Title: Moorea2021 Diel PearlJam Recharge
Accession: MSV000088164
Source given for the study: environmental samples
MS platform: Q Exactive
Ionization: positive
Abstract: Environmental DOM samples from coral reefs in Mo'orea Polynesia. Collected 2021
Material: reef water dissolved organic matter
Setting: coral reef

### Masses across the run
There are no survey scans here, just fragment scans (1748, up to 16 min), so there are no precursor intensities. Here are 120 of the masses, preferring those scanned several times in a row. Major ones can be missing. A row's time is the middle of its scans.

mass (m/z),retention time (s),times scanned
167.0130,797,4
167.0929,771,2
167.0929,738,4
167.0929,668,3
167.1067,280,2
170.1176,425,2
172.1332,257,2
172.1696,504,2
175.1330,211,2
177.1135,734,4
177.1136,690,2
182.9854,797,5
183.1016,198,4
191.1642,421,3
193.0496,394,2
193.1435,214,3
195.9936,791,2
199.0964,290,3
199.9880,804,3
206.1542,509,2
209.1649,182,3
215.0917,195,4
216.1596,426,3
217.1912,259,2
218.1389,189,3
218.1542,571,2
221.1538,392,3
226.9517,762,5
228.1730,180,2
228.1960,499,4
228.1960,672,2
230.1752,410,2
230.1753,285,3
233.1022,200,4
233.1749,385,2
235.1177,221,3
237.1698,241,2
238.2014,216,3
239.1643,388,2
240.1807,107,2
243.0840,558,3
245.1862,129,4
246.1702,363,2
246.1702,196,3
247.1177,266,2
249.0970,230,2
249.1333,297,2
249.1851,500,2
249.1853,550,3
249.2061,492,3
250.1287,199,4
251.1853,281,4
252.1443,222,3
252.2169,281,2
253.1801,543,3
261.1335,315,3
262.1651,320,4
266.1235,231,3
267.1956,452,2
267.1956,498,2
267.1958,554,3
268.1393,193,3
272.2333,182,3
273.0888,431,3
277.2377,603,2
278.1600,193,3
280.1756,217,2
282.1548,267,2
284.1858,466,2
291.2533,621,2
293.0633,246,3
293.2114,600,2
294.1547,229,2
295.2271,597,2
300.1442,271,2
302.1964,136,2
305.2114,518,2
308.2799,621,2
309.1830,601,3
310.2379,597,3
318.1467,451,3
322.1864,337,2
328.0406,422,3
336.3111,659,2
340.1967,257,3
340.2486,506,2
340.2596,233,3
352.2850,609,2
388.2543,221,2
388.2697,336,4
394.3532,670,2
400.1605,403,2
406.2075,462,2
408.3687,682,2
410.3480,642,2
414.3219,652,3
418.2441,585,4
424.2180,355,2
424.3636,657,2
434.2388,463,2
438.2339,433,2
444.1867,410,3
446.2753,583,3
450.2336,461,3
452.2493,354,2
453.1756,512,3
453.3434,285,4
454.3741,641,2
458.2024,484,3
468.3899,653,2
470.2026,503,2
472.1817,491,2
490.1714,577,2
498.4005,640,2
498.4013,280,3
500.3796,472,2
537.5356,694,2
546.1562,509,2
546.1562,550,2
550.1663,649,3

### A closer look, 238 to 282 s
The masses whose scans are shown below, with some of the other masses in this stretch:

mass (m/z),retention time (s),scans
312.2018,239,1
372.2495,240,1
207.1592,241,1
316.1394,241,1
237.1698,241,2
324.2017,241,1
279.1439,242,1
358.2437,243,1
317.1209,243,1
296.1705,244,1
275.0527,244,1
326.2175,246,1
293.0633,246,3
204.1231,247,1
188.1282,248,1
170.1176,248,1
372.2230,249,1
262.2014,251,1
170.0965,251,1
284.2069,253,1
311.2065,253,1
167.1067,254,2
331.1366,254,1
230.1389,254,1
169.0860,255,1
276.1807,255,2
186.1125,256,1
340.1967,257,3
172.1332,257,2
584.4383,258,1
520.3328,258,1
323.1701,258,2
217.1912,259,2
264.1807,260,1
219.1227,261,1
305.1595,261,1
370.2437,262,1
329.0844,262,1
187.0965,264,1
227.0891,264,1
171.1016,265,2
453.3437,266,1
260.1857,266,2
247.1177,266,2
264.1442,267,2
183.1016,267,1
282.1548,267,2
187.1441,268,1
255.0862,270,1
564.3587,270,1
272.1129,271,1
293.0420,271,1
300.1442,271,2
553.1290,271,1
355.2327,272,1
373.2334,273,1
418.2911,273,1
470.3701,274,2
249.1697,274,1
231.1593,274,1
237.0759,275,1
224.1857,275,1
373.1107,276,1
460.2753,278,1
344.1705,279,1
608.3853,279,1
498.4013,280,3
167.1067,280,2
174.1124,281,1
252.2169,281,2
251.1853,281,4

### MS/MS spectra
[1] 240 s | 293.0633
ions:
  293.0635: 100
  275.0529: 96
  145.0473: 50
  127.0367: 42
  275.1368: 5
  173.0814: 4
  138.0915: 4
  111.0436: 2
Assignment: Likely formula C12H14O7 ([M+Na]+, ion C12H14NaO7+). Likely class: Benzene and substituted derivatives.
Annotated peaks:
  293.0635: C12H14NaO7+ (precursor)
  275.0529: C12H12NaO6+ loss of H2O
  173.0814: C8H13O4+
  145.0473: C4H10NaO4+
  127.0367: C4H8NaO3+

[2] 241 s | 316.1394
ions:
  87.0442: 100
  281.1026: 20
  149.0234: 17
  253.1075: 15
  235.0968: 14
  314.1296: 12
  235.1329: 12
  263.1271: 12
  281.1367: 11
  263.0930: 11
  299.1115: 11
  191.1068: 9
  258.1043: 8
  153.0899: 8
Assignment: Composition C14H22NO7+; not identified further.
Annotated peaks:
  281.1026: C14H17O6+ loss of H2O + NH3
  253.1075: C13H17O5+ loss of CH5NO2
  235.0968: C13H15O4+
  191.1068: C12H15O2+
  149.0234: C8H5O3+
  87.0442: C4H7O2+

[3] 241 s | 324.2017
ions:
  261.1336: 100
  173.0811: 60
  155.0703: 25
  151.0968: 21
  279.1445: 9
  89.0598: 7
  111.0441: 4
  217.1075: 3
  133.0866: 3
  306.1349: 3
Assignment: Likely formula C14H26O7 ([M+NH4]+, ion C14H30NO7+).
Structure candidates for C14H26O7 [M+NH4]+, most likely first:
  0.14 6-[2-[2-(2-ethoxyethoxy)ethoxy]ethoxy]-6-oxohexanoic acid, CCOCCOCCOCCOC(=O)CCCCC(=O)O
  0.05 CCOC(=O)CCCCC(=O)OCCOCCOCCO (in silico)
  0.81 not listed
Annotated peaks:
  279.1445: C12H23O7+ loss of C2H7N
  261.1336: C12H21O6+
  173.0811: C8H13O4+
  155.0703: C8H11O3+
  151.0968: C6H15O4+
  89.0598: C4H9O2+

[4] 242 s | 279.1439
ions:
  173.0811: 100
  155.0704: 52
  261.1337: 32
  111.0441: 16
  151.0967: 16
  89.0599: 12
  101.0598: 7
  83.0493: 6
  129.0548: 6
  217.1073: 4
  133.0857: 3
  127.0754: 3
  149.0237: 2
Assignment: Tentatively O=C(CCCCC(=O)OCCOCCO)OCCO or a related isomer (C12H22O7, [M+H]+). Likely class: Fatty Acyls.
Structure candidates for C12H22O7 [M+H]+, most likely first:
  0.27 O=C(CCCCC(=O)OCCOCCO)OCCO
  0.03 6-[2-[2-(2-hydroxyethoxy)ethoxy]ethoxy]-6-oxohexanoic acid, O=C(O)CCCCC(=O)OCCOCCOCCO
  0.70 not listed
Annotated peaks:
  261.1337: C12H21O6+ loss of H2O
  217.1073: C10H17O5+ loss of C2H6O2
  173.0811: C8H13O4+
  151.0967: C6H15O4+
  129.0548: C6H9O3+
  111.0441: C6H7O2+
  101.0598: C5H9O2+
  89.0599: C4H9O2+
  83.0493: C5H7O+

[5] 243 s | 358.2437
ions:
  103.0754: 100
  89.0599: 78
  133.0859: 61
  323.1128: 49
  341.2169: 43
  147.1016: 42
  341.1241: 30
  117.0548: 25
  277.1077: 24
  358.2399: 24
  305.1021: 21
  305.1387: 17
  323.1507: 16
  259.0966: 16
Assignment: Tentatively COCCOCCOCCOCCOCCOCCOCCO or a related isomer (C15H32O8, [M+NH4]+). Likely class: Organooxygen compounds.
Structure candidates for C15H32O8 [M+NH4]+, most likely first:
  0.40 COCCOCCOCCOCCOCCOCCOCCO
  0.60 not listed
Annotated peaks:
  358.2399: C15H36NO8+ (precursor)
  341.2169: C15H33O8+ loss of NH3
  147.1016: C7H15O3+
  133.0859: C6H13O3+
  117.0548: C5H9O3+
  103.0754: C5H11O2+
  89.0599: C4H9O2+

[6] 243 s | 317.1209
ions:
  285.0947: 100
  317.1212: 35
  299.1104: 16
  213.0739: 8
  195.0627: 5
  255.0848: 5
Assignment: Ion formula probably C12H22NaO8+.
Annotated peaks:
  317.1212: C12H22NaO8+ (precursor)
  299.1104: C12H20NaO7+ loss of H2O
  285.0947: C11H18NaO7+ loss of CH4O
  255.0848: C10H16NaO6+ loss of C2H6O2
  213.0739: C8H14NaO5+
  195.0627: C8H12NaO4+

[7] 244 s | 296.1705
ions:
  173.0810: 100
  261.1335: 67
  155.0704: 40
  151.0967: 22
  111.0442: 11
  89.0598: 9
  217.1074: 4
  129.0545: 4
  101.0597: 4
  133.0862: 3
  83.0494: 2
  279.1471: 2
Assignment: Comes out with scan 4, and together they fit one molecule, C12H22O7, as [M+H]+ there and [M+NH4]+ here. So this ion is probably C12H26NO7+.
Annotated peaks:
  261.1335: C12H21O6+ loss of H2O + NH3
  217.1074: C10H17O5+
  155.0704: C8H11O3+
  151.0967: C6H15O4+
  129.0545: C6H9O3+
  111.0442: C6H7O2+
  89.0598: C4H9O2+

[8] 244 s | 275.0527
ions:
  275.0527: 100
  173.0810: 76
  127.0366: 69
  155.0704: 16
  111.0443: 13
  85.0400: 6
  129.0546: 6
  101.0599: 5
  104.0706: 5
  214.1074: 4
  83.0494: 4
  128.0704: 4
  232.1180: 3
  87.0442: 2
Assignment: Ion formula probably C12H12NaO6+.
Annotated peaks:
  275.0527: C12H12NaO6+ (precursor)
  155.0704: C8H11O3+
  129.0546: C6H9O3+
  127.0366: C4H8NaO3+
  111.0443: C6H7O2+
  101.0599: C5H9O2+
  83.0494: C5H7O+

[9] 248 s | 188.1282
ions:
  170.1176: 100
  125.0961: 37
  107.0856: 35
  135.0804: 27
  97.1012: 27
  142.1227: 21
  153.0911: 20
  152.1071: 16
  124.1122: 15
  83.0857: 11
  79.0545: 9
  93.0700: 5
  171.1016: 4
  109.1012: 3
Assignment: Tentatively 9-amino-9-oxononanoic acid, NC(=O)CCCCCCCC(=O)O (C9H17NO3, [M+H]+).
Structure candidates for C9H17NO3 [M+H]+, most likely first:
  0.53 9-amino-9-oxononanoic acid, NC(=O)CCCCCCCC(=O)O
  0.07 8-amino-7-oxononanoic acid, CC(N)C(=O)CCCCCC(=O)O
  0.05 8-amino-2-methyl-8-oxooctanoic acid, CC(CCCCCC(N)=O)C(=O)O
  0.35 not listed
Annotated peaks:
  171.1016: C9H15O3+ loss of NH3
  170.1176: C9H16NO2+ loss of H2O
  153.0911: C9H13O2+ loss of H2O + NH3
  152.1071: C9H14NO+ loss of 2 H2O
  142.1227: C8H16NO+ loss of CH2O2
  135.0804: C9H11O+ loss of 2 H2O + NH3
  125.0961: C8H13O+ loss of CH5NO2
  124.1122: C8H14N+ loss of CH2O2 + H2O
  107.0856: C8H11+
  97.1012: C7H13+ loss of C2H5NO3
  93.0700: C7H9+
  83.0857: C6H11+
  79.0545: C6H7+

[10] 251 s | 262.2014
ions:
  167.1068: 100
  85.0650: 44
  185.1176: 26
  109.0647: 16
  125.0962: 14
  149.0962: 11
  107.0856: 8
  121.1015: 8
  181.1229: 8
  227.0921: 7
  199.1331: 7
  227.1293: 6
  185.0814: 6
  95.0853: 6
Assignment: Likely formula C13H24O4 ([M+NH4]+, ion C13H28NO4+).
Annotated peaks:
  199.1331: C11H19O3+
  185.1176: C10H17O3+
  181.1229: C11H17O2+
  167.1068: C10H15O2+
  149.0962: C10H13O+
  125.0962: C8H13O+
  121.1015: C9H13+
  109.0647: C7H9O+
  107.0856: C8H11+
  95.0853: C7H11+
  85.0650: C5H9O+

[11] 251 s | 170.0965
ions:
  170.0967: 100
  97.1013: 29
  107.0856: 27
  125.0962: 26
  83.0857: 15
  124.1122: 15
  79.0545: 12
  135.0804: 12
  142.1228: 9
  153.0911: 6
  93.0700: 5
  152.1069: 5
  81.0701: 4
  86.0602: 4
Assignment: No formula scored well. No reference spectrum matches.

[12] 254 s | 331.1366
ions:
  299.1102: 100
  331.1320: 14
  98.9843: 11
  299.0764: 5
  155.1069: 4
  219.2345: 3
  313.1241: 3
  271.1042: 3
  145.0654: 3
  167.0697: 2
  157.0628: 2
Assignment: Ion formula probably C13H24NaO8+.
Annotated peaks:
  299.1102: C12H20NaO7+ loss of CH4O

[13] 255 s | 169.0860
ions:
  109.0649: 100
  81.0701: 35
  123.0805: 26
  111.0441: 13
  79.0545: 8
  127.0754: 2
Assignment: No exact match. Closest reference: Vanylglycol, COc1cc(C(O)CO)ccc1O ([M+H-H2O]+ 167.0703), shifted by +2.0157 (+H2). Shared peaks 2, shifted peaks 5. Ion formula C9H13O3+. The formula is firmer than the structure.
Annotated peaks:
  127.0754: C7H11O2+ loss of C2H2O
  123.0805: C8H11O+ loss of CH2O2
  111.0441: C6H7O2+ loss of C3H6O
  109.0649: C7H9O+ loss of C2H4O2
  81.0701: C6H9+ loss of C3H4O3
  79.0545: C6H7+ loss of C3H6O3

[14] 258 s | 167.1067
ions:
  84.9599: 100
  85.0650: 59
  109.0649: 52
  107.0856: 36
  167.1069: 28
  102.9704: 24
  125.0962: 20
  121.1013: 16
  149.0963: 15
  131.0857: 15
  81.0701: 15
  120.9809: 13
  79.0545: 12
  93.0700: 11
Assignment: Likely formula C10H14O2 ([M+H]+, ion C10H15O2+).
Annotated peaks:
  167.1069: C10H15O2+ (precursor)
  149.0963: C10H13O+ loss of H2O
  131.0857: C10H11+ loss of 2 H2O
  125.0962: C8H13O+ loss of C2H2O
  121.1013: C9H13+ loss of CH2O2
  109.0649: C7H9O+ loss of C3H6O
  107.0856: C8H11+ loss of C2H4O2
  93.0700: C7H9+ loss of C3H6O2
  85.0650: C5H9O+ loss of C5H6O
  81.0701: C6H9+ loss of C4H6O2
  79.0545: C6H7+ loss of C4H8O2

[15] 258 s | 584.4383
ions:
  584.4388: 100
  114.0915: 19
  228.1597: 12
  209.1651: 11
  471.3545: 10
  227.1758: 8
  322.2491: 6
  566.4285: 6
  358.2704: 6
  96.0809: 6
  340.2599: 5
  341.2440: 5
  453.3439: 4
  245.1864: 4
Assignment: Likely NCCCCCC(=O)NCCCCCC(=O)NCCCCCC(=O)NCCCCCC(=O)NCCCCCC(=O)O (C30H57N5O6, [M+H]+). Likely class: Fatty Acyls.
Structure candidates for C30H57N5O6 [M+H]+, most likely first:
  0.80 NCCCCCC(=O)NCCCCCC(=O)NCCCCCC(=O)NCCCCCC(=O)NCCCCCC(=O)O
  0.20 not listed
Annotated peaks:
  584.4388: C30H58N5O6+ (precursor)
  566.4285: C30H56N5O5+ loss of H2O
  471.3545: C24H47N4O5+ (*NCCCCCC(=O)NCCCCCC(=O)NCCCCCC(=O)NCCCCCC(=O)O)
  453.3439: C24H45N4O4+ (*C(=O)CCCCCNC(=O)CCCCCNC(=O)CCCCCNC(=O)CCCCCN)
  358.2704: C18H36N3O4+ (*NCCCCCC(=O)NCCCCCC(=O)NCCCCCC(=O)O)
  341.2440: C18H33N2O4+ (*CCCCCC(=O)NCCCCCC(=O)NCCCCCC(=O)O)
  340.2599: C18H34N3O3+ (*C(=O)CCCCCNC(=O)CCCCCNC(=O)CCCCCN)
  322.2491: C18H32N3O2+
  245.1864: C12H25N2O3+ (*NCCCCCC(=O)NCCCCCC(=O)O)
  228.1597: C12H22NO3+ (*CCCCCC(=O)NCCCCCC(=O)O)
  227.1758: C12H23N2O2+ (*C(=O)CCCCCNC(=O)CCCCCN)
  209.1651: C12H21N2O+
  114.0915: C6H12NO+ (*C(=O)CCCCCN)
  96.0809: C6H10N+

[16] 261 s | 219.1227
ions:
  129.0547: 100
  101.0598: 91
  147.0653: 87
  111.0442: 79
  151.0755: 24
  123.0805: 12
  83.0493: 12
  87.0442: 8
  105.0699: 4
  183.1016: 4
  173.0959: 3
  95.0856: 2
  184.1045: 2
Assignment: Likely formula C10H18O5 ([M+H]+, ion C10H19O5+).
Annotated peaks:
  151.0755: C9H11O2+
  147.0653: C6H11O4+ loss of C4H8O
  129.0547: C6H9O3+ loss of C4H10O2
  123.0805: C8H11O+
  111.0442: C6H7O2+
  101.0598: C5H9O2+
  87.0442: C4H7O2+
  83.0493: C5H7O+

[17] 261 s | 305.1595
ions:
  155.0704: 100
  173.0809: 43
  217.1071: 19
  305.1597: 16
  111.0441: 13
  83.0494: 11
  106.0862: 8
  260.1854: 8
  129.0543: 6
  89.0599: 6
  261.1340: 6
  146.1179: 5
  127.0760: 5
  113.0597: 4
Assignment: Likely formula C14H24O7 ([M+H]+, ion C14H25O7+).
Structure candidates, most likely first:
  0.20 1,4,7,10,13-pentaoxacyclononadecane-14,19-dione, O=C1CCCCC(=O)OCCOCCOCCOCCO1 as [M+H]+
  0.08 bis[2-(2-hydroxyethoxy)ethyl] hexanedioate, O=C(CCCCC(=O)OCCOCCO)OCCOCCO as [M+H-H2O]+
  0.72 not listed
Annotated peaks:
  305.1597: C14H25O7+ (precursor)
  261.1340: C12H21O6+ loss of C2H4O
  217.1071: C10H17O5+ loss of C4H8O2
  173.0809: C8H13O4+
  155.0704: C8H11O3+
  129.0543: C6H9O3+
  127.0760: C7H11O2+
  113.0597: C6H9O2+
  111.0441: C6H7O2+
  89.0599: C4H9O2+
  83.0494: C5H7O+

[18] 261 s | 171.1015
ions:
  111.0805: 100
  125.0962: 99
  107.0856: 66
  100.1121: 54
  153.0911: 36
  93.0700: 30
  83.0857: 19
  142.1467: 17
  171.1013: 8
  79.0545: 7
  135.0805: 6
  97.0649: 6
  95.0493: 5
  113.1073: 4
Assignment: Likely formula C9H14O3 ([M+H]+, ion C9H15O3+). Likely class: Lactones.
Annotated peaks:
  171.1013: C9H15O3+ (precursor)
  153.0911: C9H13O2+ loss of H2O
  135.0805: C9H11O+ loss of 2 H2O
  125.0962: C8H13O+ loss of CH2O2
  111.0805: C7H11O+ loss of C2H4O2
  107.0856: C8H11+ loss of CH2O2 + H2O
  97.0649: C6H9O+ loss of C3H6O2
  95.0493: C6H7O+ loss of C3H8O2
  93.0700: C7H9+ loss of C2H6O3
  83.0857: C6H11+ loss of C3H4O3
  79.0545: C6H7+ loss of C3H8O3

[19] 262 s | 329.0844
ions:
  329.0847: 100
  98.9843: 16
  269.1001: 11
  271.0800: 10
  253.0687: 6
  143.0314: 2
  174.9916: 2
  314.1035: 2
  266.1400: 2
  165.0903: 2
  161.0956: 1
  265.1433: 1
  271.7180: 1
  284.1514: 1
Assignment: Ion formula probably C12H18NaO9+.
Annotated peaks:
  329.0847: C12H18NaO9+ (precursor)
  271.0800: C10H16NaO7+ loss of C2H2O2
  253.0687: C10H14NaO6+ loss of C2H4O3
  165.0903: C10H13O2+
  143.0314: C4H8NaO4+

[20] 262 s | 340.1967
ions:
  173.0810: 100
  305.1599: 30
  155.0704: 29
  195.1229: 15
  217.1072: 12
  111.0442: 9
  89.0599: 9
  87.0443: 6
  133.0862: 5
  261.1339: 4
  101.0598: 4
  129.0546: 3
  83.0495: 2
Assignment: Tentatively O=C(O)CCCCC(=O)OCCOCCOCCOCCO or a related isomer (C14H26O8, [M+NH4]+).
Structure candidates for C14H26O8 [M+NH4]+, most likely first:
  0.27 O=C(O)CCCCC(=O)OCCOCCOCCOCCO
  0.06 bis[2-(2-hydroxyethoxy)ethyl] hexanedioate, O=C(CCCCC(=O)OCCOCCO)OCCOCCO
  0.67 not listed
Annotated peaks:
  305.1599: C14H25O7+ loss of H2O + NH3
  195.1229: C8H19O5+
  173.0810: C8H13O4+
  155.0704: C8H11O3+
  133.0862: C6H13O3+
  111.0442: C6H7O2+
  89.0599: C4H9O2+
  87.0443: C4H7O2+

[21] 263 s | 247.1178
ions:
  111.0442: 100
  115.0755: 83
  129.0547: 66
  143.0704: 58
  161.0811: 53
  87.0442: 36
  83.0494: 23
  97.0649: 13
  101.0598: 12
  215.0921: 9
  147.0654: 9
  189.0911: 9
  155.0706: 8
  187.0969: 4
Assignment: Likely formula C11H18O6 ([M+H]+, ion C11H19O6+).
Annotated peaks:
  215.0921: C10H15O5+ loss of CH4O
  187.0969: C9H15O4+ loss of C2H4O2
  161.0811: C7H13O4+ loss of C4H6O2
  155.0706: C8H11O3+ loss of C3H8O3
  147.0654: C6H11O4+
  143.0704: C7H11O3+
  129.0547: C6H9O3+
  115.0755: C6H11O2+
  111.0442: C6H7O2+
  101.0598: C5H9O2+
  97.0649: C6H9O+
  87.0442: C4H7O2+
  83.0494: C5H7O+

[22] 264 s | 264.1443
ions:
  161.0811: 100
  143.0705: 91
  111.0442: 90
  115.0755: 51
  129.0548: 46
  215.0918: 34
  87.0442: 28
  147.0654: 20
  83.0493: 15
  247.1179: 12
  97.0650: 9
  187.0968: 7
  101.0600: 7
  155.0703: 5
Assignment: Appears at about the same time as scan 21, and together they fit one molecule, C11H18O6, as [M+H]+ there and [M+NH4]+ here. So this ion is probably C11H22NO6+.
Annotated peaks:
  247.1179: C11H19O6+ loss of NH3
  215.0918: C10H15O5+
  187.0968: C9H15O4+ loss of C2H7NO2
  161.0811: C7H13O4+
  155.0703: C8H11O3+
  147.0654: C6H11O4+
  143.0705: C7H11O3+
  129.0548: C6H9O3+
  115.0755: C6H11O2+
  111.0442: C6H7O2+
  101.0600: C5H9O2+
  97.0650: C6H9O+
  87.0442: C4H7O2+
  83.0493: C5H7O+

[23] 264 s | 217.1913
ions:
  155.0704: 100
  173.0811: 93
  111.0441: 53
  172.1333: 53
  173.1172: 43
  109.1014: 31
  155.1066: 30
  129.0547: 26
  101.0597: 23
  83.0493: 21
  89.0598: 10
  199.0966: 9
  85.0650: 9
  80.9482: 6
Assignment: Mass differences fit C2H7N to 172.1333. Small ions: 172.1333 C9H18NO2+, 109.1014 C8H13+, 101.0597 C5H9O2+, 89.0598 C4H9O2+, 85.0650 C5H9O+. No formula scored well. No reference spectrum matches.

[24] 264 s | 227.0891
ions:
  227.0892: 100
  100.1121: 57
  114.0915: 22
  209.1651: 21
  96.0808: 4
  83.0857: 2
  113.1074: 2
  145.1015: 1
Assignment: Composition C9H16NaO5+; not identified further. This ion alone may not settle the call.

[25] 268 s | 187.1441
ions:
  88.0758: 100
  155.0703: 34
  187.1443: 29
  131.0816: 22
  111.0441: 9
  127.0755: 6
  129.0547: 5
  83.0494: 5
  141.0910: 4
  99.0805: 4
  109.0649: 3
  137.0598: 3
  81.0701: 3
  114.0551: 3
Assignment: Likely formula C9H18N2O2 ([M+H]+, ion C9H19N2O2+).
Structure candidates for C9H18N2O2 [M+H]+, most likely first:
  0.34 N-tert-butylmorpholine-4-carboxamide, CC(C)(C)NC(=O)N1CCOCC1
  0.66 not listed
Annotated peaks:
  187.1443: C9H19N2O2+ (precursor)
  141.0910: C8H13O2+ loss of CH6N2
  131.0816: C5H11N2O2+ loss of C4H8
  127.0755: C7H11O2+ loss of C2H8N2
  88.0758: C4H10NO+ loss of C5H9NO
  83.0494: C5H7O+

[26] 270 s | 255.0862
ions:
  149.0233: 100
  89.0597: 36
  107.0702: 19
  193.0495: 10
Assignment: Tentatively 2-[2-(2-hydroxyethoxy)ethoxycarbonyl]benzoic acid, O=C(O)c1ccccc1C(=O)OCCOCCO (C12H14O6, [M+H]+).
Structure candidates for C12H14O6 [M+H]+, most likely first:
  0.57 2-[2-(2-hydroxyethoxy)ethoxycarbonyl]benzoic acid, O=C(O)c1ccccc1C(=O)OCCOCCO
  0.05 bis(2-hydroxyethyl) benzene-1,2-dicarboxylate, O=C(OCCO)c1ccccc1C(=O)OCCO
  0.38 not listed
Annotated peaks:
  193.0495: C10H9O4+ loss of C2H6O2
  149.0233: C8H5O3+
  107.0702: C4H11O3+
  89.0597: C4H9O2+

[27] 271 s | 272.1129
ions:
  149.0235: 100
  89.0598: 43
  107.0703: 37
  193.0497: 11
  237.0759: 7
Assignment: Comes out with scan 26, and together they fit one molecule, C12H14O6, as [M+H]+ there and [M+NH4]+ here. Tentatively 2-[2-(2-hydroxyethoxy)ethoxycarbonyl]benzoic acid, O=C(O)c1ccccc1C(=O)OCCOCCO (C12H14O6, [M+NH4]+). Likely class: Benzene and substituted derivatives.
Structure candidates for C12H14O6 [M+NH4]+, most likely first:
  0.65 2-[2-(2-hydroxyethoxy)ethoxycarbonyl]benzoic acid, O=C(O)c1ccccc1C(=O)OCCOCCO
  0.35 not listed
Annotated peaks:
  237.0759: C12H13O5+ loss of H2O + NH3
  193.0497: C10H9O4+
  149.0235: C8H5O3+
  107.0703: C4H11O3+
  89.0598: C4H9O2+

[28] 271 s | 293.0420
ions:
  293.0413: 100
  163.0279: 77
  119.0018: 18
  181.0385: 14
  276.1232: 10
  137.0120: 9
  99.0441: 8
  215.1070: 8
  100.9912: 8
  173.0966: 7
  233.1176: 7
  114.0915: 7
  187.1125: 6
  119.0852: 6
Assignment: Comes out with scan 26, and together they fit one molecule, C12H14O6, as [M+H]+ there and [M+K]+ here. The ion is then C12H14KO6+.

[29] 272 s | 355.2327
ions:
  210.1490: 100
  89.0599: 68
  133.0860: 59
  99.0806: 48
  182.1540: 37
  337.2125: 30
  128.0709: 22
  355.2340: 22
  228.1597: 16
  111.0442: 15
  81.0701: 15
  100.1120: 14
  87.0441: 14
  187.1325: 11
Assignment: Likely formula C16H34O8 ([M+H]+, ion C16H35O8+). A better scan would help confirm this.
Annotated peaks:
  355.2340: C16H35O8+ (precursor)
  187.1325: C10H19O3+
  133.0860: C6H13O3+
  111.0442: C6H7O2+
  99.0806: C6H11O+
  89.0599: C4H9O2+
  87.0441: C4H7O2+
  81.0701: C6H9+

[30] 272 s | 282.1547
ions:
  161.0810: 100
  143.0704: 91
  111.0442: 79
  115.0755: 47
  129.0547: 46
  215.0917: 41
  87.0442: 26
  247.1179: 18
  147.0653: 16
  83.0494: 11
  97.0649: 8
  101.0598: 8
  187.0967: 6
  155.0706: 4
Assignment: Composition C11H24NO7+; not identified further.
Annotated peaks:
  247.1179: C11H19O6+ loss of H2O + NH3
  215.0917: C10H15O5+
  187.0967: C9H15O4+
  161.0810: C7H13O4+
  155.0706: C8H11O3+
  147.0653: C6H11O4+
  143.0704: C7H11O3+
  129.0547: C6H9O3+
  115.0755: C6H11O2+
  111.0442: C6H7O2+
  101.0598: C5H9O2+
  97.0649: C6H9O+
  87.0442: C4H7O2+
  83.0494: C5H7O+

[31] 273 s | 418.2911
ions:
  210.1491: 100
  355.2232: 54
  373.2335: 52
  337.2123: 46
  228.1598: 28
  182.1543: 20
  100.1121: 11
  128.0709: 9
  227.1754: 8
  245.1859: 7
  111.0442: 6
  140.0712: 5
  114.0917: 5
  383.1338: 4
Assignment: Ion formula probably C20H40N3O6+.
Annotated peaks:
  373.2335: C18H33N2O6+ loss of C2H7N
  355.2232: C18H31N2O5+
  337.2123: C18H29N2O4+
  245.1859: C12H25N2O3+
  228.1598: C12H22NO3+
  227.1754: C12H23N2O2+
  210.1491: C12H20NO2+
  182.1543: C11H20NO+
  140.0712: C7H10NO2+
  128.0709: C6H10NO2+
  114.0917: C6H12NO+
  111.0442: C6H7O2+
  100.1121: C6H14N+

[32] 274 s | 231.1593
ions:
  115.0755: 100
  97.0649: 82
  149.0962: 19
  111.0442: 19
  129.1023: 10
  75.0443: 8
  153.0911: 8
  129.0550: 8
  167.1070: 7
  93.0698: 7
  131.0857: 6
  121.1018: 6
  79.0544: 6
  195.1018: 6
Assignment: Candidate ion formulas, none certain: C12H23O4+, score 0.80. The first would be C12H22O4 as [M+H]+. Under C12H23O4+: assigned ions: 167.1070 C10H15O2+, 153.0911 C9H13O2+, 149.0962 C10H13O+, 131.0857 C10H11+, 129.0550 C6H9O3+, 121.1018 C9H13+, 115.0755 C6H11O2+, 111.0442 C6H7O2+, 97.0649 C6H9O+, 93.0698 C7H9+, 79.0544 C6H7+, 75.0443 C3H7O2+. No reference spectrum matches.

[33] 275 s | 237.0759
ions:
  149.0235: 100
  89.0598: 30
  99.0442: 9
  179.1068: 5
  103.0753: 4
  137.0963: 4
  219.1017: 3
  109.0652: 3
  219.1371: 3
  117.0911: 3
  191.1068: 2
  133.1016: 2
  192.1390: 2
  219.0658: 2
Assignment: Composition C12H13O5+; not identified further.
Annotated peaks:
  149.0235: C8H5O3+ loss of C4H8O2
  99.0442: C5H7O2+
  89.0598: C4H9O2+

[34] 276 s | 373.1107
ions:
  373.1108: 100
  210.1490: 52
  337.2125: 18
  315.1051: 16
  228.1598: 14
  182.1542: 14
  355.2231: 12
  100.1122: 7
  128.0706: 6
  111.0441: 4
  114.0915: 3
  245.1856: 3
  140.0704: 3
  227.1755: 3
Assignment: Small ions: 140.0704 C7H10NO2+, 128.0706 C6H10NO2+, 114.0915 C6H12NO+, 111.0441 C6H7O2+, 100.1122 C6H14N+. No formula scored well. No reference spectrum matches.

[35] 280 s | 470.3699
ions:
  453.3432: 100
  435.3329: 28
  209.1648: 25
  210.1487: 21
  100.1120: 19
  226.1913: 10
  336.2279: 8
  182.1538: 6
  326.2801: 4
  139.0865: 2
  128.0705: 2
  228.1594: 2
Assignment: Tentatively O=C1CCCCC(=O)NCCCCCCNC(=O)CCCCC(=O)NCCCCCCN1 (C24H44N4O4, [M+NH4]+).
Structure candidates for C24H44N4O4 [M+NH4]+, most likely first:
  0.68 O=C1CCCCC(=O)NCCCCCCNC(=O)CCCCC(=O)NCCCCCCN1
  0.32 not listed
Annotated peaks:
  453.3432: C24H45N4O4+ loss of NH3
  435.3329: C24H43N4O3+ loss of H2O + NH3
  226.1913: C12H24N3O+
  210.1487: C12H20NO2+
  209.1648: C12H21N2O+
  182.1538: C11H20NO+
  100.1120: C6H14N+

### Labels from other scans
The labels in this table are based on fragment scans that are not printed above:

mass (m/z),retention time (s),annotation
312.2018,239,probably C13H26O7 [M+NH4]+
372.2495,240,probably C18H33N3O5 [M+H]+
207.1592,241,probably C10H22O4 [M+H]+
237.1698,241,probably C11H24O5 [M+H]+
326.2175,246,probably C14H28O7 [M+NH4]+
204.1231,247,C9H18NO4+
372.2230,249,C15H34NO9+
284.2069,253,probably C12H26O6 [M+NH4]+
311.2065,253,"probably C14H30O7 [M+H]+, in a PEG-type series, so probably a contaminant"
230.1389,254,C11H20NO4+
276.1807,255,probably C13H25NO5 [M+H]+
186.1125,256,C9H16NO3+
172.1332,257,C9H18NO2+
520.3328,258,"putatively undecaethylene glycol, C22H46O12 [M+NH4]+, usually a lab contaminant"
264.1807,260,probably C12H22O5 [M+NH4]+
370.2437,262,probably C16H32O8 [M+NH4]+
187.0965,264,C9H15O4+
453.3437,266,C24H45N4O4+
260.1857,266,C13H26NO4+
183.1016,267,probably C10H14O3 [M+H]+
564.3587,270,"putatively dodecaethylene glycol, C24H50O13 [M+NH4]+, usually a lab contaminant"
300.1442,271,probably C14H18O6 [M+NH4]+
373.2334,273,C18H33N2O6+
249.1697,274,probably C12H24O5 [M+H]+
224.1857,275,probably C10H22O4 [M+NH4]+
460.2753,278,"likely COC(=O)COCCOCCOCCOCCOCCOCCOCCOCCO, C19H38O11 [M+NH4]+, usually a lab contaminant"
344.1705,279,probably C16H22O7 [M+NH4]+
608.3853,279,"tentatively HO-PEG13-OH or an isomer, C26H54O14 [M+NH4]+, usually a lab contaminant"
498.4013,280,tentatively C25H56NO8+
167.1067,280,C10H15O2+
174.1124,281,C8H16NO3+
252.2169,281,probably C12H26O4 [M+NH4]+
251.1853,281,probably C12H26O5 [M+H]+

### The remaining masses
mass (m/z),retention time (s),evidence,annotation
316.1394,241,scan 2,C14H22NO7+
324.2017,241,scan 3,probably C14H26O7 [M+NH4]+
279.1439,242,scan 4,"tentatively O=C(CCCCC(=O)OCCOCCO)OCCO or an isomer, C12H22O7 [M+H]+, usually a lab contaminant"
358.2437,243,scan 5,"tentatively COCCOCCOCCOCCOCCOCCOCCO or an isomer, C15H32O8 [M+NH4]+, usually a lab contaminant"
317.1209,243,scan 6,tentatively C12H22NaO8+
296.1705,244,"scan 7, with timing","probably [M+NH4]+ of the molecule that gives 279.1439 (tentatively O=C(CCCCC(=O)OCCOCCO)OCCO or an isomer), usually a lab contaminant"
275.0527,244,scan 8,tentatively C12H12NaO6+
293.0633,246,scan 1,probably C12H14O7 [M+Na]+
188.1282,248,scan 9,"tentatively 9-amino-9-oxononanoic acid, C9H17NO3 [M+H]+"
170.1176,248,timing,probably [M+H-H2O]+ of the molecule that gives 188.1282 (tentatively 9-amino-9-oxononanoic acid)
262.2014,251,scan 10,probably C13H24O4 [M+NH4]+
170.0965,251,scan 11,not assigned
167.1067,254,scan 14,probably C10H14O2 [M+H]+
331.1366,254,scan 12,tentatively C13H24NaO8+
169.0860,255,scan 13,C9H13O3+
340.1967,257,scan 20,"tentatively O=C(O)CCCCC(=O)OCCOCCOCCOCCO or an isomer, C14H26O8 [M+NH4]+, usually a lab contaminant"
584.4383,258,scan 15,"likely NCCCCCC(=O)NCCCCCC(=O)NCCCCCC(=O)NCCCCCC(=O)NCCCCCC(=O)O, C30H57N5O6 [M+H]+, usually a lab contaminant"
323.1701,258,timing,"probably [M+H]+ of the molecule that gives 340.1967 (tentatively O=C(O)CCCCC(=O)OCCOCCOCCOCCO or an isomer), usually a lab contaminant"
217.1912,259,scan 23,not assigned
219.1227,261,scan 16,probably C10H18O5 [M+H]+
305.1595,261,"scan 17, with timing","probably [M+H-H2O]+ of the molecule that gives 340.1967 (tentatively O=C(O)CCCCC(=O)OCCOCCOCCOCCO or an isomer), usually a lab contaminant"
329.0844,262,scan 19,tentatively C12H18NaO9+
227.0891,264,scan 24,probably C9H16NaO5+
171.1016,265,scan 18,probably C9H14O3 [M+H]+
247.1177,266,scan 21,probably C11H18O6 [M+H]+
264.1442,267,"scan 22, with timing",probably [M+NH4]+ of the molecule that gives 247.1177 (C11H18O6)
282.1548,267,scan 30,C11H24NO7+
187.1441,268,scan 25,probably C9H18N2O2 [M+H]+
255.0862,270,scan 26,"tentatively 2-[2-(2-hydroxyethoxy)ethoxycarbonyl]benzoic acid, C12H14O6 [M+H]+, usually a lab contaminant"
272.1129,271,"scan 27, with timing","probably [M+NH4]+ of the molecule that gives 255.0862 (C12H14O6), usually a lab contaminant"
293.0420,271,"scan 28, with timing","probably [M+K]+ of the molecule that gives 255.0862 (C12H14O6), usually a lab contaminant"
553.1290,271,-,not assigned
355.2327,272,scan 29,"probably C16H34O8 [M+H]+, in a PEG-type series, so probably a contaminant"
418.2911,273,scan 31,tentatively C20H40N3O6+
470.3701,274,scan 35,"tentatively O=C1CCCCC(=O)NCCCCCCNC(=O)CCCCC(=O)NCCCCCCN1, C24H44N4O4 [M+NH4]+, usually a lab contaminant"
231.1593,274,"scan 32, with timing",probably [M+H-H2O]+ of the molecule that gives 249.1697 (C12H24O5)
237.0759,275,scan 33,C12H13O5+
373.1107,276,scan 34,not assigned

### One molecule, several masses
- At 242 s, 2 masses probably come from one molecule, tentatively O=C(CCCCC(=O)OCCOCCO)OCCO or an isomer (C12H22O7), usually a lab contaminant: 279.1439 [M+H]+ and 296.1705 [M+NH4]+.
- At 248 s, 2 masses probably come from one molecule, tentatively 9-amino-9-oxononanoic acid (C9H17NO3): 188.1282 [M+H]+ and 170.1176 [M+H-H2O]+.
- At 257 s, 3 masses probably come from one molecule, tentatively O=C(O)CCCCC(=O)OCCOCCOCCOCCO or an isomer (C14H26O8), usually a lab contaminant: 340.1967 [M+NH4]+, 323.1701 [M+H]+ and 305.1595 [M+H-H2O]+.
- At 266 s, 2 masses probably come from one molecule, C11H18O6: 247.1177 [M+H]+ and 264.1442 [M+NH4]+.
- At 270 s, 3 masses probably come from one molecule, tentatively 2-[2-(2-hydroxyethoxy)ethoxycarbonyl]benzoic acid (C12H14O6), usually a lab contaminant: 255.0862 [M+H]+, 272.1129 [M+NH4]+ and 293.0420 [M+K]+.
- At 274 s, 2 masses probably come from one molecule, C12H24O5: 249.1697 [M+H]+ and 231.1593 [M+H-H2O]+.